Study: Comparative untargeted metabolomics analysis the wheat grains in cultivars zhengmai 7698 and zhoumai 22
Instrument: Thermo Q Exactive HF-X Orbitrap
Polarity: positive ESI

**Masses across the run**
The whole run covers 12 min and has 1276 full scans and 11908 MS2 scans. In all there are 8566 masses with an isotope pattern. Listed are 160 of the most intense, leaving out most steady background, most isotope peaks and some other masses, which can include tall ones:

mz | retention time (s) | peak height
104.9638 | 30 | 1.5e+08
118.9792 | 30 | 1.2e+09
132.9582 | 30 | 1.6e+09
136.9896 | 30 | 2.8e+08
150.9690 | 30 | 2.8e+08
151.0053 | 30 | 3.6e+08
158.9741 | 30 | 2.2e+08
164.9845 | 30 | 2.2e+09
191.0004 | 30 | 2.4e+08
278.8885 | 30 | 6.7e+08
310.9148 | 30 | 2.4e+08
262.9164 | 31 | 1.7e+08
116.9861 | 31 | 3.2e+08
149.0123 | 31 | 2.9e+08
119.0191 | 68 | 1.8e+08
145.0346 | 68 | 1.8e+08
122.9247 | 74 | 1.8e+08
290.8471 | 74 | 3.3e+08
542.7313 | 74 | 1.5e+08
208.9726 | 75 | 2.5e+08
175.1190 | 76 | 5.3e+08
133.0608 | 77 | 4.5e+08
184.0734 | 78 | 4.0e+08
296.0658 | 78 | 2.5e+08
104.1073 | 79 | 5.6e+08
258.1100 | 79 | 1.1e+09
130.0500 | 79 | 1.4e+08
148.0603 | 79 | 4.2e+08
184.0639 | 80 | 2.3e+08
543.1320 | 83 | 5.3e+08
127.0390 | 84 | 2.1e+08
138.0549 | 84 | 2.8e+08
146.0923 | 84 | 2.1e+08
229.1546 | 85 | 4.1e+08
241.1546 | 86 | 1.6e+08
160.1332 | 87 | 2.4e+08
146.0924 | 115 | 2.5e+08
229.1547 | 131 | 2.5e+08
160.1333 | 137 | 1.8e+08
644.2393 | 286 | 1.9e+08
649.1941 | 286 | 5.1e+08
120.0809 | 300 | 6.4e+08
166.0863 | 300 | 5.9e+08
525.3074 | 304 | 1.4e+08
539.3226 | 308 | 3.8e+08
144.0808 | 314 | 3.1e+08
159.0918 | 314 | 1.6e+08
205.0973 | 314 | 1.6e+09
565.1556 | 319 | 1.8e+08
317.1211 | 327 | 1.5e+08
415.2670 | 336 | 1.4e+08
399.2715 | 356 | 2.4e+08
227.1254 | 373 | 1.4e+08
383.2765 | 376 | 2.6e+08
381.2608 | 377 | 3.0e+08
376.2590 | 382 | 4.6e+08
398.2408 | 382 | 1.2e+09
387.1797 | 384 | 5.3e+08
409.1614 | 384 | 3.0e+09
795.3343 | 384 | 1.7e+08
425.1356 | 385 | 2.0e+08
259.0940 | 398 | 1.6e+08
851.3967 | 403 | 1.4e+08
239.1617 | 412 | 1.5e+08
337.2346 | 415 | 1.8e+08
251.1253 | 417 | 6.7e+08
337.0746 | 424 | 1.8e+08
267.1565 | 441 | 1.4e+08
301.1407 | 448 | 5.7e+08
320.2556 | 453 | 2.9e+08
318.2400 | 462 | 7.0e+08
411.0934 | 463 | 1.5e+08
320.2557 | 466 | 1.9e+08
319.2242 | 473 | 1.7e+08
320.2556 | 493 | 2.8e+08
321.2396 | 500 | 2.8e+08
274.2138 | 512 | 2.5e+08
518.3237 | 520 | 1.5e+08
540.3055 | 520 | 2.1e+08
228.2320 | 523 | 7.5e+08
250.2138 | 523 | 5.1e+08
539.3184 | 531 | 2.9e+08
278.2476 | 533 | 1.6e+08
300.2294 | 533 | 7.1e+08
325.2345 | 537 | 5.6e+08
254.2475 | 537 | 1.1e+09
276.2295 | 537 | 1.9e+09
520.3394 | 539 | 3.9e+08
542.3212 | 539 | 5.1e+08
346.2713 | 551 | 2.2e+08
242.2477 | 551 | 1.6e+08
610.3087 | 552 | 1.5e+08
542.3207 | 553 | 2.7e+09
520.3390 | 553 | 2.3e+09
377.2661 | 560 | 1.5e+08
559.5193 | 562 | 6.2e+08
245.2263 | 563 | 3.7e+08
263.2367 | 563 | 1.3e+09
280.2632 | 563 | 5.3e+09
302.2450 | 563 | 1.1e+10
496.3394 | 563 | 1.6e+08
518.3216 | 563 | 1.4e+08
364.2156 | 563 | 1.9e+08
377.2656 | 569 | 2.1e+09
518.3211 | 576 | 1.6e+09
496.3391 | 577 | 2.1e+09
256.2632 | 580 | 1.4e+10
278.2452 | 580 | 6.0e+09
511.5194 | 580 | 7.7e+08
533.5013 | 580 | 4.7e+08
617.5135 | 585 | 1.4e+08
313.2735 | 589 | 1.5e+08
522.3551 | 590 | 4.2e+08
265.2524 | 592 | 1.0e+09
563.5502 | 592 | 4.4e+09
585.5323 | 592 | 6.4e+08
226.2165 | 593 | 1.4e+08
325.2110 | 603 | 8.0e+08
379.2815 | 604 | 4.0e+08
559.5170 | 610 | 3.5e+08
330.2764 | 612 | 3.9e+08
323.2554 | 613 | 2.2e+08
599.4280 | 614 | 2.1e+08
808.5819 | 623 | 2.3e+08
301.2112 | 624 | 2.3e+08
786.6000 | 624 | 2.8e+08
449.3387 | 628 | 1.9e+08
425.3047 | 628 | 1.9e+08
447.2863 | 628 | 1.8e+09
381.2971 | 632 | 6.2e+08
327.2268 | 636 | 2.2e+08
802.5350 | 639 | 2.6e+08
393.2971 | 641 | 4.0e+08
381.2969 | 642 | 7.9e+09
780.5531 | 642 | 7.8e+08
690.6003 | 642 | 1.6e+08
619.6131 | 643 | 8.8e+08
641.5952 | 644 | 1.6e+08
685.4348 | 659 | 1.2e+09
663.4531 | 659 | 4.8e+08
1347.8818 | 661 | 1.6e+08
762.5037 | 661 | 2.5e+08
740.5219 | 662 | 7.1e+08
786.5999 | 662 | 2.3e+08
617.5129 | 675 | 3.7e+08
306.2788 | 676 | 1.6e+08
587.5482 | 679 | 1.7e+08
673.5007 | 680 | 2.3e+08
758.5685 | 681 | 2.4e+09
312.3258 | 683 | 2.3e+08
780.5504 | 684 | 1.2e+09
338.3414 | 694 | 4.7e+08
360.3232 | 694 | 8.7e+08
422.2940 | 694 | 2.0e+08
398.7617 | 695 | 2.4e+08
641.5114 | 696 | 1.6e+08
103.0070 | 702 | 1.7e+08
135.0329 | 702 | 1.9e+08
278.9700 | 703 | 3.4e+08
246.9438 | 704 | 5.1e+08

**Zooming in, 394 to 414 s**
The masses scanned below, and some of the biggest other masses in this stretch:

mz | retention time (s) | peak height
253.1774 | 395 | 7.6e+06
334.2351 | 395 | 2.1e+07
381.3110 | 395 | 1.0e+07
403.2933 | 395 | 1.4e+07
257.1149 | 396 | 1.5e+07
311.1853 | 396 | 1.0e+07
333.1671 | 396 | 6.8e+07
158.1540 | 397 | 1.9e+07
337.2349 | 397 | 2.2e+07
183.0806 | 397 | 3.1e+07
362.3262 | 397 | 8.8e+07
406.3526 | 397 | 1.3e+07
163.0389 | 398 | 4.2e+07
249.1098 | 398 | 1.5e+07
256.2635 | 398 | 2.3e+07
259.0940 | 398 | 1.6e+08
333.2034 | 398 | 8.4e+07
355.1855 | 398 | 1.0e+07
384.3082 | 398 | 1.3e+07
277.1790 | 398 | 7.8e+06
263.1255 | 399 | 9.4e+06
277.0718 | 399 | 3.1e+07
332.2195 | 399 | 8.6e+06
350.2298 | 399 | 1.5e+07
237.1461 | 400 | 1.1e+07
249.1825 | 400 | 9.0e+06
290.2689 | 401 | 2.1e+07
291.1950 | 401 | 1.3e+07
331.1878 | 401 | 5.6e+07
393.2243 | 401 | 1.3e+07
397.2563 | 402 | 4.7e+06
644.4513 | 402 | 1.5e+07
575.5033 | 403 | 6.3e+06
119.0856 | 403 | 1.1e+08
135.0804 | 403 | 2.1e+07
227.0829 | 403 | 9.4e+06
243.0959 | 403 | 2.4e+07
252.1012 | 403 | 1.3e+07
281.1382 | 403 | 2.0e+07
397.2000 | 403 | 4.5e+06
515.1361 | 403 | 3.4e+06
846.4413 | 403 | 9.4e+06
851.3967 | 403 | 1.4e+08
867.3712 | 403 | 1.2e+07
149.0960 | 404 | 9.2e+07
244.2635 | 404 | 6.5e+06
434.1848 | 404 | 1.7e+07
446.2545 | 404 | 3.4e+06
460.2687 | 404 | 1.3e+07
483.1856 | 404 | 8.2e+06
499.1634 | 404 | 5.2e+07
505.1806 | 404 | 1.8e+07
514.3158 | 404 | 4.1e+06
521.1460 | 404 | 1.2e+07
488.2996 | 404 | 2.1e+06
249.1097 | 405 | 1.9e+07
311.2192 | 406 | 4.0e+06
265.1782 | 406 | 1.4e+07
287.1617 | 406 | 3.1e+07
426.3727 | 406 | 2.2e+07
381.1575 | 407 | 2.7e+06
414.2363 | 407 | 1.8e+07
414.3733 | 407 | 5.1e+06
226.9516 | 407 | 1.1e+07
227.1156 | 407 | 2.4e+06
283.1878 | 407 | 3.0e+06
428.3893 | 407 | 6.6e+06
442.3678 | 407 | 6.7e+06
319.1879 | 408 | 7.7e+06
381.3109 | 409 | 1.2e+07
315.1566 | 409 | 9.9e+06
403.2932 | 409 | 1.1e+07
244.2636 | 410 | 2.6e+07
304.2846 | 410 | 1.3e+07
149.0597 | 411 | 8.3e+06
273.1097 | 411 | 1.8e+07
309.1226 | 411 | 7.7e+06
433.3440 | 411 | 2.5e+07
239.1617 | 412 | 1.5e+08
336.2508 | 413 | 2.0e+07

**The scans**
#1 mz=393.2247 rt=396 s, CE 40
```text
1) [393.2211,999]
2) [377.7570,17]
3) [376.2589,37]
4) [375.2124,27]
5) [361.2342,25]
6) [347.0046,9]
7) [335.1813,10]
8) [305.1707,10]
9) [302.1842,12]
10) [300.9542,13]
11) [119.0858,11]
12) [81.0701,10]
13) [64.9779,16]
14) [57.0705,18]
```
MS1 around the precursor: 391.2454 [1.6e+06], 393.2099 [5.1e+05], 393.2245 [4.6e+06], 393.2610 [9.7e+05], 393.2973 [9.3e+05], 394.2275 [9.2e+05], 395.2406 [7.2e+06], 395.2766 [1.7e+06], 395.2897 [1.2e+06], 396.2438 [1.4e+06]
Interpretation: Fragments with one fitting formula: 119.0858 C9H11+, 81.0701 C6H9+, 57.0705 C4H9+. No confident formula. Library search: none.

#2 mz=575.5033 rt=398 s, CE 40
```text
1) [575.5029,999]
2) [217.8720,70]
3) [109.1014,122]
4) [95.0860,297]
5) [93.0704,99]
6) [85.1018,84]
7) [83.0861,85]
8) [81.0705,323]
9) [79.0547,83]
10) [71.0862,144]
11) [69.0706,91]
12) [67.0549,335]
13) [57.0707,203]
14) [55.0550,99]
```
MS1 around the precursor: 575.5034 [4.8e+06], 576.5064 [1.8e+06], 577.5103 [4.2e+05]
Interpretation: C37H67O4+; most likely C37H68O5 as [M+H-H2O]+. No structure assigned. Confidence 0.94. Class: Glycerolipids.
Peak formulas, by exact mass: 575.5029 = C37H67O4+ (precursor); 109.1014 = C8H13+; 95.0860 = C7H11+; 93.0704 = C7H9+; 85.1018 = C6H13+; 83.0861 = C6H11+; 81.0705 = C6H9+; 79.0547 = C6H7+; 71.0862 = C5H11+; 69.0706 = C5H9+; 67.0549 = C5H7+; 57.0707 = C4H9+; 55.0550 = C4H7+

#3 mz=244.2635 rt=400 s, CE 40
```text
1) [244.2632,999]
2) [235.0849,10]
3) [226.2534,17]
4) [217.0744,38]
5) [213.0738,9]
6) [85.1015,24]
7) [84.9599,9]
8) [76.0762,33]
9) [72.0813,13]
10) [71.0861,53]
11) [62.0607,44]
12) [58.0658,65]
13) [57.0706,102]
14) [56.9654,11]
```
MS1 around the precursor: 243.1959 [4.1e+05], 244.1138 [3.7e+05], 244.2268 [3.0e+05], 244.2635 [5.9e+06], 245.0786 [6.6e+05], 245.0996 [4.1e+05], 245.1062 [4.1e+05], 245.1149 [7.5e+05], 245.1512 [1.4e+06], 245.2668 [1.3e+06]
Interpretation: C15H34NO+; most likely C15H33NO as [M+H]+. No structure assigned. Confidence 0.86.
Peak formulas, by exact mass: 244.2632 = C15H34NO+ (precursor); 226.2534 = C15H32N+ loss of H2O; 85.1015 = C6H13+ loss of C9H21NO; 76.0762 = C3H10NO+ loss of C12H24; 72.0813 = C4H10N+ loss of C11H24O; 71.0861 = C5H11+ loss of C10H23NO; 62.0607 = C2H8NO+ loss of C13H26; 58.0658 = C3H8N+ loss of C12H26O; 57.0706 = C4H9+ loss of C11H25NO

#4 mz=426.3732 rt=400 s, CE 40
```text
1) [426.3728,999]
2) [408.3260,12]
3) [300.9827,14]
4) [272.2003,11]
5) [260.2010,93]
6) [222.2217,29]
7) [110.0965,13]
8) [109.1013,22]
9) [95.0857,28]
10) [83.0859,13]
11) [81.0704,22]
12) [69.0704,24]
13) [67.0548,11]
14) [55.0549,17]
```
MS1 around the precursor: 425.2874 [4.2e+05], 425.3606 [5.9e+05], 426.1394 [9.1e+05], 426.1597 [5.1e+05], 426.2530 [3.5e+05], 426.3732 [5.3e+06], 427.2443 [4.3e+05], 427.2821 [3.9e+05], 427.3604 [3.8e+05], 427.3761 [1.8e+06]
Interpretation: Best ion formula, uncertain: C29H48NO+. Confidence 0.63.
Peak formulas, by exact mass: 426.3728 = C29H48NO+ (precursor); 272.2003 = C18H26NO+ loss of C11H22; 260.2010 = C17H26NO+ loss of C12H22; 222.2217 = C15H28N+; 110.0965 = C7H12N+; 109.1013 = C8H13+; 95.0857 = C7H11+; 83.0859 = C6H11+; 81.0704 = C6H9+; 69.0704 = C5H9+; 67.0548 = C5H7+; 55.0549 = C4H7+

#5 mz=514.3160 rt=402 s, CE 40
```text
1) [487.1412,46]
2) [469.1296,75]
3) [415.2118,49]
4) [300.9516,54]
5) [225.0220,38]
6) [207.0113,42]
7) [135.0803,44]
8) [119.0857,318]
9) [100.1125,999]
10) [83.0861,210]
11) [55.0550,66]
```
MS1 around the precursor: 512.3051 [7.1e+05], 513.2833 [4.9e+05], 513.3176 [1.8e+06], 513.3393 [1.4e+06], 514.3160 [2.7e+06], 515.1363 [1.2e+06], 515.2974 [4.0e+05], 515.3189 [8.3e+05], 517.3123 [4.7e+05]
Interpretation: Best ion formula, uncertain: C30H44NO6+. Confidence 0.81.
Peak formulas, by exact mass: 415.2118 = C24H31O6+ loss of C6H13N; 135.0803 = C9H11O+; 119.0857 = C9H11+; 100.1125 = C6H14N+; 83.0861 = C6H11+; 55.0550 = C4H7+

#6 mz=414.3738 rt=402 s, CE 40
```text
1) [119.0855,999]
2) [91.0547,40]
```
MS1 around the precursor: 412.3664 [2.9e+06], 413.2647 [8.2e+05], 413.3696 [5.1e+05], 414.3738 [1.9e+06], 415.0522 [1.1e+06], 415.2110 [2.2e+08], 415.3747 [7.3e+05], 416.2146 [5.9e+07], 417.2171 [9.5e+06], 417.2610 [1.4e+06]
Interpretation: Best ion formula, uncertain: C28H48NO+. Confidence 0.78.
Peak formulas, by exact mass: 119.0855 = C9H11+

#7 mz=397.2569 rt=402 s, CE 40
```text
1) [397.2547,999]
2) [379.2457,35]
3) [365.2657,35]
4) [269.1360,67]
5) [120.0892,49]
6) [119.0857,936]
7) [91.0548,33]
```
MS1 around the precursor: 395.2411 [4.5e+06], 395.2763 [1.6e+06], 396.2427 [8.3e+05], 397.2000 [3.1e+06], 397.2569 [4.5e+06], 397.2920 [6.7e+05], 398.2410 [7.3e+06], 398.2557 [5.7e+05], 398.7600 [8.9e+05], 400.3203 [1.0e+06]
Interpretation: Fragments with one fitting formula: 119.0857 C9H11+. No confident formula. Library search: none.

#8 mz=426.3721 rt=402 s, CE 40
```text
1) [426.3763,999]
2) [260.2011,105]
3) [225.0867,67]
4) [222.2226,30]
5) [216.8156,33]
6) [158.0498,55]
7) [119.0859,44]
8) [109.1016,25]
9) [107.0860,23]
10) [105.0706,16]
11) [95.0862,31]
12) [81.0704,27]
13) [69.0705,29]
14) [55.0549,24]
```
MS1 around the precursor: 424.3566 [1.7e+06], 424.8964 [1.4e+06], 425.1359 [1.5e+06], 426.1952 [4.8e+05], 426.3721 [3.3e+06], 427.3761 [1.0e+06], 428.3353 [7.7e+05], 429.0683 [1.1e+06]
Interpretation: Best ion formula, uncertain: C29H48NO+. Confidence 0.63.
Peak formulas, by exact mass: 426.3763 = C29H48NO+ (precursor); 260.2011 = C17H26NO+ loss of C12H22; 222.2226 = C15H28N+; 119.0859 = C9H11+; 109.1016 = C8H13+; 107.0860 = C8H11+; 105.0706 = C8H9+; 95.0862 = C7H11+; 81.0704 = C6H9+; 69.0705 = C5H9+; 55.0549 = C4H7+

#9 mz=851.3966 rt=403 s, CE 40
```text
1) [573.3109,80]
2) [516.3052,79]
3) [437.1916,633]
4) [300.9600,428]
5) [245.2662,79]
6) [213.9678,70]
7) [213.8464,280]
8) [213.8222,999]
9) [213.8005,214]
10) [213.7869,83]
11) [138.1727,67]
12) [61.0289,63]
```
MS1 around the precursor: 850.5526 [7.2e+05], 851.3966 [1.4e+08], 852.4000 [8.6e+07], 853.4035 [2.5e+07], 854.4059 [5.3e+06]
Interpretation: Best ion formula, uncertain: C48H60NaO12+. Much of the strong signal is not assigned to this ion.

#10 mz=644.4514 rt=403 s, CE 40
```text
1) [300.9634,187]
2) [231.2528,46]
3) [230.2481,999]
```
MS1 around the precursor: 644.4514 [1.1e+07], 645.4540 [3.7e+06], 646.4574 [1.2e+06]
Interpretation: Ranked ion formulas (unconfirmed): C31H67NO10P+ 0.22. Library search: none.

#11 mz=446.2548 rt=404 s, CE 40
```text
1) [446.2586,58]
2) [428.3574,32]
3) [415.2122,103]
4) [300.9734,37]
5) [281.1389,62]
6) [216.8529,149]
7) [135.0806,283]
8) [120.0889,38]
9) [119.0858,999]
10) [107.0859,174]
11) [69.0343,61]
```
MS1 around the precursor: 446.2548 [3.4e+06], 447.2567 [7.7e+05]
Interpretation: C25H36NO6+; most likely C25H32O6 as [M+NH4]+. No structure assigned. Confidence 0.88.
Chance of each structure for C25H32O6 [M+NH4]+: Cc1ccc(C2OC(C(O)CO)C3OC(c4ccc(C)c(C)c4)OC(C)C3O2)cc1C: 13%; Cc1ccc(C2OC3COC(c4ccc(C(C)C)cc4)OC3C(C(O)CO)O2)cc1C: 9%; Cc1ccc(C2OCC3OC(c4ccc(C(C)C)cc4)OC(C(O)CO)C3O2)cc1C: 5%; not listed: 73%
Peak formulas, by exact mass: 446.2586 = C25H36NO6+ (precursor); 415.2122 = C24H31O6+ loss of CH5N; 281.1389 = C15H21O5+ loss of C10H15NO; 135.0806 = C9H11O+; 119.0858 = C9H11+; 107.0859 = C8H11+; 69.0343 = C4H5O+

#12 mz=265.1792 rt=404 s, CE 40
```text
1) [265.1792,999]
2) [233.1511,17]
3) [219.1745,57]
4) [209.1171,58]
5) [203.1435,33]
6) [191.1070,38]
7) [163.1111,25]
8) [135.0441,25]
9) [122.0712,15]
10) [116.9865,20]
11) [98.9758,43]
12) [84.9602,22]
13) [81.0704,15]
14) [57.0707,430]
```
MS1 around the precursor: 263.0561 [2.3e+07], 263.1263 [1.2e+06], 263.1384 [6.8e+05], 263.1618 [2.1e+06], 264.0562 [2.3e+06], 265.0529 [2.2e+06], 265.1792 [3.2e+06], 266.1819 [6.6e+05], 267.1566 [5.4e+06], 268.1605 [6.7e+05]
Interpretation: Best ion formula, uncertain: C14H26NaO3+. Confidence 0.63.
Peak formulas, by exact mass: 265.1792 = C14H26NaO3+ (precursor); 57.0707 = C4H9+

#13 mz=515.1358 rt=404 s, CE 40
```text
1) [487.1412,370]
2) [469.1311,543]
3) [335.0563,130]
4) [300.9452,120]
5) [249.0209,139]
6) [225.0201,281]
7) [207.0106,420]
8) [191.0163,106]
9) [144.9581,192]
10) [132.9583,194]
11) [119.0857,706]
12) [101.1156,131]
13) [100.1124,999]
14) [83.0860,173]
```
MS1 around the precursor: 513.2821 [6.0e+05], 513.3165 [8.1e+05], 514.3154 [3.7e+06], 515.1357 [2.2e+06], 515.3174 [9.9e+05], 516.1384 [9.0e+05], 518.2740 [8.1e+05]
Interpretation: Precursor loses CO to 487.1412, CH2O2 to 469.1311. Fragments with one fitting formula: 119.0857 C9H11+, 100.1124 C6H14N+, 83.0860 C6H11+. No confident formula. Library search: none.

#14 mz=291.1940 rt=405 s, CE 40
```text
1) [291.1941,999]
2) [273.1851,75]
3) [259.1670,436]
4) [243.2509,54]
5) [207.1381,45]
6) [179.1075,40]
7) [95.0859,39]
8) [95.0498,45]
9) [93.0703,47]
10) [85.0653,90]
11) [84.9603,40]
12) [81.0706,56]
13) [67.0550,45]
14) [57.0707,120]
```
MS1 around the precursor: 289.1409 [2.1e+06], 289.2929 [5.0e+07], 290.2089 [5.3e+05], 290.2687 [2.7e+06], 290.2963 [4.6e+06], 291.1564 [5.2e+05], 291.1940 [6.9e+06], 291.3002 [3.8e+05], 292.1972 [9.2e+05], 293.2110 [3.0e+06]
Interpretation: Precursor loses H2O to 273.1851. Fragments with one fitting formula: 95.0859 C7H11+, 95.0498 C6H7O+, 93.0703 C7H9+, 85.0653 C5H9O+, 81.0706 C6H9+, 67.0550 C5H7+, 57.0707 C4H9+. No confident formula. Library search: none.

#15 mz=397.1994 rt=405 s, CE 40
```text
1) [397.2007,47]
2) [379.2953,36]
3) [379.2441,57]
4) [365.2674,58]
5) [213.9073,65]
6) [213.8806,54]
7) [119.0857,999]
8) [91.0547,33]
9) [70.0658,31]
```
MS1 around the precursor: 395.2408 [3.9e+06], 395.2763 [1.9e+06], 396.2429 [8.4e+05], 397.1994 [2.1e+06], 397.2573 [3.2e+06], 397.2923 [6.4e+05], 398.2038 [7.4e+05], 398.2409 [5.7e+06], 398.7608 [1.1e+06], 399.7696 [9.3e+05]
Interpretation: Ion formula C24H29O5+; adduct and structure open. Confidence 0.96.
Chance of each structure for C24H30O6 [M+H-H2O]+: Dimethyldibenzylidene sorbitol, Cc1ccc(C2OC3COC(c4ccc(C)c(C)c4)OC3C(C(O)CO)O2)cc1C: 21%; Cc1ccc(C)c(C2OC3COC(c4cc(C)ccc4C)OC3C(C(O)CO)O2)c1: 7%; not listed: 72%
Peak formulas, by exact mass: 397.2007 = C24H29O5+ (precursor); 119.0857 = C9H11+

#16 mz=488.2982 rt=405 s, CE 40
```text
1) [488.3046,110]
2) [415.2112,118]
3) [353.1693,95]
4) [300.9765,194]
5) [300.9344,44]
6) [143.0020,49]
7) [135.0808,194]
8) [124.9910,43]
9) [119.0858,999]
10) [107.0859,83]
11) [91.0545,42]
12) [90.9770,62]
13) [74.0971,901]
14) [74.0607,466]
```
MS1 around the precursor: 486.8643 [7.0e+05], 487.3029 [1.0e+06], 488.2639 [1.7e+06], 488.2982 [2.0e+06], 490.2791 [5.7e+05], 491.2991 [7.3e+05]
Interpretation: Fragments with one fitting formula: 135.0808 C9H11O+, 119.0858 C9H11+, 107.0859 C8H11+, 74.0971 C4H12N+, 74.0607 C3H8NO+. No confident formula. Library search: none.

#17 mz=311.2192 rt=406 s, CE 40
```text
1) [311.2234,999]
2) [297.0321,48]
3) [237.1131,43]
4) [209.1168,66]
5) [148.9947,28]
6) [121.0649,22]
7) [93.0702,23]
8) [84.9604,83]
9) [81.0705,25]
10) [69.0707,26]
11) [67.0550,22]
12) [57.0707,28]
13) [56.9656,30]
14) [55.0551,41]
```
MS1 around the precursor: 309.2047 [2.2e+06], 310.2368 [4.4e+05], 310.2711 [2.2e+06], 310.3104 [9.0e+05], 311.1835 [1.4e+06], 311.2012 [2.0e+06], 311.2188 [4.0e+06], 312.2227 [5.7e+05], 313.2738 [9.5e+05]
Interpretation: Best ion formula, uncertain: C18H31O4+.

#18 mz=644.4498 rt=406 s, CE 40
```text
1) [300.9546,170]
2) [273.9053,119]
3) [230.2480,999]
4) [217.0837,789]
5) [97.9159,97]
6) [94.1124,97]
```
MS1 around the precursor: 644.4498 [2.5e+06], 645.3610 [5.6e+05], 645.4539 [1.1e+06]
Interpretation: Ranked ion formulas (unconfirmed): C31H67NO10P+ 0.38. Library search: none.

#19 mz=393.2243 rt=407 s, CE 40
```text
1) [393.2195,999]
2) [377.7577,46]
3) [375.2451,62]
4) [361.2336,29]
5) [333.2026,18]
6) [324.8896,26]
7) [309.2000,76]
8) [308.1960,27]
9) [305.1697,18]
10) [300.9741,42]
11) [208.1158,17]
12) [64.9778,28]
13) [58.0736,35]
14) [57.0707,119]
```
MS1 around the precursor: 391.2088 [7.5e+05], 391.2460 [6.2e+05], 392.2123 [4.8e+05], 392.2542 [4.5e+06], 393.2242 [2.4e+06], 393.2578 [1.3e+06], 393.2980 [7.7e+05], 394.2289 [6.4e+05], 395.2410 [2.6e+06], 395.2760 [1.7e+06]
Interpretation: Fragments with one fitting formula: 57.0707 C4H9+. No confident formula. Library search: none.

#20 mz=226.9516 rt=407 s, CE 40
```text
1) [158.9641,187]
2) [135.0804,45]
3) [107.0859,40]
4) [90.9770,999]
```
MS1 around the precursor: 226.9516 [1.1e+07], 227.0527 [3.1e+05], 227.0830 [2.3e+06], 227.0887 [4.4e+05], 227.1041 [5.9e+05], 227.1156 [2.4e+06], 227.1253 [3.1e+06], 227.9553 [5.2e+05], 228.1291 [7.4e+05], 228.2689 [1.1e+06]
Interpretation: Reads as salt cluster ion. Confidence 0.97.

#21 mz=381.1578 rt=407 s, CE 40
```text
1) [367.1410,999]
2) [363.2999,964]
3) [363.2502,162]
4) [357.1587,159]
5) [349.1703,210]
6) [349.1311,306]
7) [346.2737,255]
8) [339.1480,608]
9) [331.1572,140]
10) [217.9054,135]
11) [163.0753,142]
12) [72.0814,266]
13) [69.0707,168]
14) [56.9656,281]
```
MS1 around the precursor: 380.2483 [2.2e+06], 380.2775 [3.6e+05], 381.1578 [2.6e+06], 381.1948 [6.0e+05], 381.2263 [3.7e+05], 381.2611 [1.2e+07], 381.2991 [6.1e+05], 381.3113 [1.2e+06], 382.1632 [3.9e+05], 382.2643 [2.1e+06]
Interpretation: Precursor loses C2H2O to 339.1480. Fragments with one fitting formula: 72.0814 C4H10N+, 69.0707 C5H9+. No confident formula. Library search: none. The spectrum may be mixed.

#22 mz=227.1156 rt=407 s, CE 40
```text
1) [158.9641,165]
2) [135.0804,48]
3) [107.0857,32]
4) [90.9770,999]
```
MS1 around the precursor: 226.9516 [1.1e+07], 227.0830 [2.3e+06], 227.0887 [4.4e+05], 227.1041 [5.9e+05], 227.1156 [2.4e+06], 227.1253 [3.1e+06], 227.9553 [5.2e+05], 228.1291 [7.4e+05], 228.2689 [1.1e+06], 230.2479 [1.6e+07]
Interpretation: Ion formula C12H16N2NaO+; adduct and structure open. Another ion of the same compound would help confirm this. Much of the strong signal is not assigned to this ion. The spectrum may be mixed.

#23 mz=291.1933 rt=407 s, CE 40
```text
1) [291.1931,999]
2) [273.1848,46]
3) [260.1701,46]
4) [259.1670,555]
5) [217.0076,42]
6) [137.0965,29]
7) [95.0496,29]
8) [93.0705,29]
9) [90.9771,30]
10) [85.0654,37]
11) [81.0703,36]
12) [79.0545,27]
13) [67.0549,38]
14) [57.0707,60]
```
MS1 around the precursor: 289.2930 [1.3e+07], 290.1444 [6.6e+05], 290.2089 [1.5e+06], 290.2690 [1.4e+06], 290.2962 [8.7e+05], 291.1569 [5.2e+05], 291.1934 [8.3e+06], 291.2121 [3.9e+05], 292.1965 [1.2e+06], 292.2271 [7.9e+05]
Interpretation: Precursor loses CH4O to 259.1670. Fragments with one fitting formula: 137.0965 C9H13O+, 95.0496 C6H7O+, 93.0705 C7H9+, 85.0654 C5H9O+, 81.0703 C6H9+, 67.0549 C5H7+, 57.0707 C4H9+. Ranked ion formulas (unconfirmed): C16H28NaO3+ 0.23. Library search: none.

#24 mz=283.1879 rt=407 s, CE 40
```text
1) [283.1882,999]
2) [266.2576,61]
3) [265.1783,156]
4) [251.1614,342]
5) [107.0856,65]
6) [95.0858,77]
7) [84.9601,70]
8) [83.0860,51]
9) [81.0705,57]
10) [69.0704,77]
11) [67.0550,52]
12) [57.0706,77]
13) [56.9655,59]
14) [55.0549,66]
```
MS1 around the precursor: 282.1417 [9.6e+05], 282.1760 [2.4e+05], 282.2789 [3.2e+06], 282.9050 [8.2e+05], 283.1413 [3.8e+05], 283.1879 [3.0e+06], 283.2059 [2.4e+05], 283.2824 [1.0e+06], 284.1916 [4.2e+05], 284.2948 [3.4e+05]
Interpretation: C14H28NaO4+; most likely C14H28O4 as [M+Na]+. No structure assigned. Confidence 0.91.
Peak formulas, by exact mass: 283.1882 = C14H28NaO4+ (precursor); 265.1783 = C14H26NaO3+ loss of H2O; 251.1614 = C13H24NaO3+ loss of CH4O; 107.0856 = C8H11+; 95.0858 = C7H11+; 83.0860 = C6H11+; 81.0705 = C6H9+; 69.0704 = C5H9+; 67.0550 = C5H7+; 57.0706 = C4H9+; 55.0549 = C4H7+

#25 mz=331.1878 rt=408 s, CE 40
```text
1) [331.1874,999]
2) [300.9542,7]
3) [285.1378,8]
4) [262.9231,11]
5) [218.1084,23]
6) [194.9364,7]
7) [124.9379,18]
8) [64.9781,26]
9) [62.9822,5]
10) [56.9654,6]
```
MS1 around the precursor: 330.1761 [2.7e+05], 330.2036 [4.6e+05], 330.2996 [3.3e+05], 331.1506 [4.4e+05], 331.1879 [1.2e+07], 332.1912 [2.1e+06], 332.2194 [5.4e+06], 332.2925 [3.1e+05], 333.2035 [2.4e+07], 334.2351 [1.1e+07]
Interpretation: Best ion formula, uncertain: C18H28NaO4+. Another ion of the same compound would help confirm this.

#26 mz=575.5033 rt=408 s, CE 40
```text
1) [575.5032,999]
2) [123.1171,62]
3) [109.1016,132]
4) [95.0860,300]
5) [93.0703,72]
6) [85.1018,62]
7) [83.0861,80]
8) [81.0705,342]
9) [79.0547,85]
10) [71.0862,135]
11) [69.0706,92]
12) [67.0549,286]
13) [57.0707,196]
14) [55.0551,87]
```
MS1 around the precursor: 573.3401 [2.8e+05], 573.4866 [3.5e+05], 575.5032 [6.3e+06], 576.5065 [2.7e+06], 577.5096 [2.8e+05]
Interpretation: C37H67O4+; most likely C37H68O5 as [M+H-H2O]+. No structure assigned. Confidence 0.94. Class: Glycerolipids.
Peak formulas, by exact mass: 575.5032 = C37H67O4+ (precursor); 123.1171 = C9H15+; 109.1016 = C8H13+; 95.0860 = C7H11+; 93.0703 = C7H9+; 85.1018 = C6H13+; 83.0861 = C6H11+; 81.0705 = C6H9+; 79.0547 = C6H7+; 71.0862 = C5H11+; 69.0706 = C5H9+; 67.0549 = C5H7+; 57.0707 = C4H9+; 55.0551 = C4H7+

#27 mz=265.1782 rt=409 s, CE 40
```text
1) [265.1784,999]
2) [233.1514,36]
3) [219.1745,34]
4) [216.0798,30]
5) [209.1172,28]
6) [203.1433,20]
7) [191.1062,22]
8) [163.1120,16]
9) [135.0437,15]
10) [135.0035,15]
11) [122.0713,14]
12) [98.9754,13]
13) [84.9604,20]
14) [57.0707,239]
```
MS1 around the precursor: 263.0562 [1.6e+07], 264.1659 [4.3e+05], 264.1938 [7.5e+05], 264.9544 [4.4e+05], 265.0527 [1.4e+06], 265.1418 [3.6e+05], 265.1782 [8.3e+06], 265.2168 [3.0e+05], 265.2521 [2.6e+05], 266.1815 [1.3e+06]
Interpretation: Best ion formula, uncertain: C14H26NaO3+. Confidence 0.63.
Peak formulas, by exact mass: 265.1784 = C14H26NaO3+ (precursor); 233.1514 = C13H22NaO2+ loss of CH4O; 163.1120 = C11H15O+; 57.0707 = C4H9+

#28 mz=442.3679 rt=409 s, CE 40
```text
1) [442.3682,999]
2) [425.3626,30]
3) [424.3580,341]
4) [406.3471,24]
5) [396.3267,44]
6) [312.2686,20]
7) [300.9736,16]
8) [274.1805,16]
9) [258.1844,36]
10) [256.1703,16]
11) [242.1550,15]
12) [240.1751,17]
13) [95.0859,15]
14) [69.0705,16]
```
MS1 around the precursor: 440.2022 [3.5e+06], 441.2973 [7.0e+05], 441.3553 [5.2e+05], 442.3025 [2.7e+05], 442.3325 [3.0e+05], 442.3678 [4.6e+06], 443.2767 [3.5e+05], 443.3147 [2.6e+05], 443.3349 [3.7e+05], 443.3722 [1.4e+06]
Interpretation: Ion formula C29H48NO2+; adduct and structure open. Confidence 0.97.
Peak formulas, by exact mass: 442.3682 = C29H48NO2+ (precursor); 424.3580 = C29H46NO+ loss of H2O; 406.3471 = C29H44N+ loss of 2 H2O; 396.3267 = C27H42NO+ loss of C2H6O; 312.2686 = C22H34N+ loss of C7H14O2; 274.1805 = C17H24NO2+ loss of C12H24; 256.1703 = C17H22NO+ loss of C12H26O; 242.1550 = C16H20NO+; 240.1751 = C17H22N+; 95.0859 = C7H11+; 69.0705 = C5H9+

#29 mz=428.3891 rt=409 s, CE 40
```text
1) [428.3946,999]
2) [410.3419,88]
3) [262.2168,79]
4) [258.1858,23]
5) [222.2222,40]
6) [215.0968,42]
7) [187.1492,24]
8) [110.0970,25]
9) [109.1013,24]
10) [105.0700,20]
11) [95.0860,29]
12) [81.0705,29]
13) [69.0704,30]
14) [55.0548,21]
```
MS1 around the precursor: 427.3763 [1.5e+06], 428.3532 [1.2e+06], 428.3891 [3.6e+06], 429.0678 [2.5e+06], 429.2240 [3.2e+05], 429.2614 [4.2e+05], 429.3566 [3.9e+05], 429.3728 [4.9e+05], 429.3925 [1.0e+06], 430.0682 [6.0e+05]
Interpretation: Fragments with one fitting formula: 110.0970 C7H12N+, 109.1013 C8H13+, 105.0700 C8H9+, 95.0860 C7H11+, 81.0705 C6H9+, 69.0704 C5H9+, 55.0548 C4H7+. No confident formula. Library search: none. The spectrum may be mixed.

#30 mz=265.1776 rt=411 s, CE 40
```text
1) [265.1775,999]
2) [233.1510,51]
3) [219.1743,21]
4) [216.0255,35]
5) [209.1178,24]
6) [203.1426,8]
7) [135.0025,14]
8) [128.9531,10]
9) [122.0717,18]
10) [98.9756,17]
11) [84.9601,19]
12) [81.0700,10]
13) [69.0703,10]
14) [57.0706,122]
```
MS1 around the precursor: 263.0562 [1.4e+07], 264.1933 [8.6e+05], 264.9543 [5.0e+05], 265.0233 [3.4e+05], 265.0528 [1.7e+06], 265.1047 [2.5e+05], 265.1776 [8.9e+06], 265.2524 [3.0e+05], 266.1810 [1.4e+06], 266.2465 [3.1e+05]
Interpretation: Best ion formula, uncertain: C14H26NaO3+. Confidence 0.63.
Peak formulas, by exact mass: 265.1775 = C14H26NaO3+ (precursor); 233.1510 = C13H22NaO2+ loss of CH4O; 81.0700 = C6H9+ loss of C8H17NaO3; 69.0703 = C5H9+ loss of C9H17NaO3; 57.0706 = C4H9+

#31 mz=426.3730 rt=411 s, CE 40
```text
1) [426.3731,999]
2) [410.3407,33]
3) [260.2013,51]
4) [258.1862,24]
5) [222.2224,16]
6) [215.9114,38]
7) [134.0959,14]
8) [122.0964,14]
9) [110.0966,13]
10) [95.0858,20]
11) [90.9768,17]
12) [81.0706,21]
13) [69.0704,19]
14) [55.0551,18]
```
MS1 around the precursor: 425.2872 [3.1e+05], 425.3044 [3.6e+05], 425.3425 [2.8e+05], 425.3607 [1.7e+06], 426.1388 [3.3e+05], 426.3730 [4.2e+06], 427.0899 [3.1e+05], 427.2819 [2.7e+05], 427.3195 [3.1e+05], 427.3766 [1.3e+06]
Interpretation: Best ion formula, uncertain: C29H48NO+. This scan alone may not settle the call. Confidence 0.75.
Peak formulas, by exact mass: 426.3731 = C29H48NO+ (precursor); 260.2013 = C17H26NO+ loss of C12H22; 258.1862 = C17H24NO+ loss of C12H24; 222.2224 = C15H28N+; 134.0959 = C9H12N+; 122.0964 = C8H12N+; 110.0966 = C7H12N+; 95.0858 = C7H11+; 81.0706 = C6H9+; 69.0704 = C5H9+; 55.0551 = C4H7+

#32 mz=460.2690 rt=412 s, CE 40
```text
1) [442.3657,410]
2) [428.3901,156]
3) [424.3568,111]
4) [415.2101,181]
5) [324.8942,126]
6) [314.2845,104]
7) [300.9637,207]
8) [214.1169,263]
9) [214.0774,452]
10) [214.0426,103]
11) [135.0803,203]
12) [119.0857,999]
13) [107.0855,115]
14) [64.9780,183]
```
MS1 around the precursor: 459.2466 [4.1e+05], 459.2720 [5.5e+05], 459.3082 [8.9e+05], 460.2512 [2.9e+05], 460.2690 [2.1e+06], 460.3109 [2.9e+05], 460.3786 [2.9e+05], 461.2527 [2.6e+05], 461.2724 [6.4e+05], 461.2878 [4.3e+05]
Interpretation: Fragments with one fitting formula: 119.0857 C9H11+, 107.0855 C8H11+. No confident formula. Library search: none.

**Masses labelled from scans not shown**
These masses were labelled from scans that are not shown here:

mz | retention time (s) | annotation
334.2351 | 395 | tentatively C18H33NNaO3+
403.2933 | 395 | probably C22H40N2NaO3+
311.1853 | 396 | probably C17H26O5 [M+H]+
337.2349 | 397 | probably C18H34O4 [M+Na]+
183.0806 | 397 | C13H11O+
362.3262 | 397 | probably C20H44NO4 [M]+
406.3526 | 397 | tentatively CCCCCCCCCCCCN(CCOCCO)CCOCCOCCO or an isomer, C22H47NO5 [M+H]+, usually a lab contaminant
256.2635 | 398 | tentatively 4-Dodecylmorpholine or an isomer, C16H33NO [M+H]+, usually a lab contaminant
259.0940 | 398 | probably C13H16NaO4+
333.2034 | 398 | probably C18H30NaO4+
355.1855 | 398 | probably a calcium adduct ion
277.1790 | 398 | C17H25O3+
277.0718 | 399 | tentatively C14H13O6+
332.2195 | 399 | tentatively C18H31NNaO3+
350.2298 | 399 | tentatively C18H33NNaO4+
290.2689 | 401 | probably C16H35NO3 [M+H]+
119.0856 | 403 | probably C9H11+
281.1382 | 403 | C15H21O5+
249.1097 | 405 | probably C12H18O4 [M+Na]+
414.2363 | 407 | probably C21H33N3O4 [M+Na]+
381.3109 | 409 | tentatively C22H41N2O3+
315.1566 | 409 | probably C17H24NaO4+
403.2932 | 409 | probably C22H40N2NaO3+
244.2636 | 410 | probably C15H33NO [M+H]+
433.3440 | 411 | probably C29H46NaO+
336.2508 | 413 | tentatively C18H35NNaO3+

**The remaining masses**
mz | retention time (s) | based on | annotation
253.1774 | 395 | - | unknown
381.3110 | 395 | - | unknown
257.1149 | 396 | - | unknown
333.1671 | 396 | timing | probably [M+Na]+ of the molecule that gives 311.1853 (C17H26O5)
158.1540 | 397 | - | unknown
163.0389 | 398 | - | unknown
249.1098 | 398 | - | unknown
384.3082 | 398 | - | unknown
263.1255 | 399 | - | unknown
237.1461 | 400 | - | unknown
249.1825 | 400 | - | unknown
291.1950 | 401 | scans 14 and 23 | unknown
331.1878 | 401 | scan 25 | tentatively C18H28NaO4+
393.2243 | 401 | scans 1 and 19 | unknown
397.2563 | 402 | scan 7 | unknown
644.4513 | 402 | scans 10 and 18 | unknown
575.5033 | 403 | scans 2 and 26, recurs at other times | probably C37H68O5 [M+H-H2O]+ (perhaps background, or a peak's tail)
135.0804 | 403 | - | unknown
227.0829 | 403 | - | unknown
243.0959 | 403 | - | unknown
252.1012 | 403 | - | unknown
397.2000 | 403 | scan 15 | C24H29O5+
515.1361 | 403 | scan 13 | unknown
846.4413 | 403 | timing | probably [M+NH4]+ of the molecule that gives 851.3967 (tentatively C48H60O12)
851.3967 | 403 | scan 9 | tentatively C48H60NaO12+ (the spectrum may be mixed), which with 846.4413 and 867.3712 fits [M+Na]+ of C48H60O12
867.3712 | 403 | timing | probably [M+K]+ of the molecule that gives 851.3967 (tentatively C48H60O12)
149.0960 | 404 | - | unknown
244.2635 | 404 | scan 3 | probably C15H33NO [M+H]+
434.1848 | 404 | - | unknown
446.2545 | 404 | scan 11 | probably C25H32O6 [M+NH4]+
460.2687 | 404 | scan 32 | unknown
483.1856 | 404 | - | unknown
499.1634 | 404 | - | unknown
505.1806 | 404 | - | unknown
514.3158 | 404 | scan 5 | tentatively C30H44NO6+
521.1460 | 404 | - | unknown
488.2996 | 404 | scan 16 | unknown
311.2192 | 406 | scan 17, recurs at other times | tentatively C18H31O4+ (perhaps background, or a peak's tail)
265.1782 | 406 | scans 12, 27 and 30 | tentatively C14H26NaO3+
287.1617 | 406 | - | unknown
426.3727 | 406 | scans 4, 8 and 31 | tentatively C29H48NO+
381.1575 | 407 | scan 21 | unknown
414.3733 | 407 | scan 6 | tentatively C28H48NO+
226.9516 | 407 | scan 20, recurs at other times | probably a salt cluster ion (perhaps background, or a peak's tail)
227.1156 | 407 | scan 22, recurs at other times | probably C12H16N2NaO+ (the spectrum may be mixed) (perhaps background, or a peak's tail)
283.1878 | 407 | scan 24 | probably C14H28O4 [M+Na]+
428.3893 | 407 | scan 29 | unknown
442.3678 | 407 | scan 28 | C29H48NO2+
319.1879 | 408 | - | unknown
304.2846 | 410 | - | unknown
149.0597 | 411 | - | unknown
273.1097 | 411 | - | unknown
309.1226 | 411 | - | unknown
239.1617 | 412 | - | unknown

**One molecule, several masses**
- At 396 s, 2 masses probably come from one molecule, C17H26O5: 311.1853 [M+H]+ and 333.1671 [M+Na]+.
- At 403 s, 3 masses probably come from one molecule, C48H60O12: 851.3967 [M+Na]+, 846.4413 [M+NH4]+ and 867.3712 [M+K]+.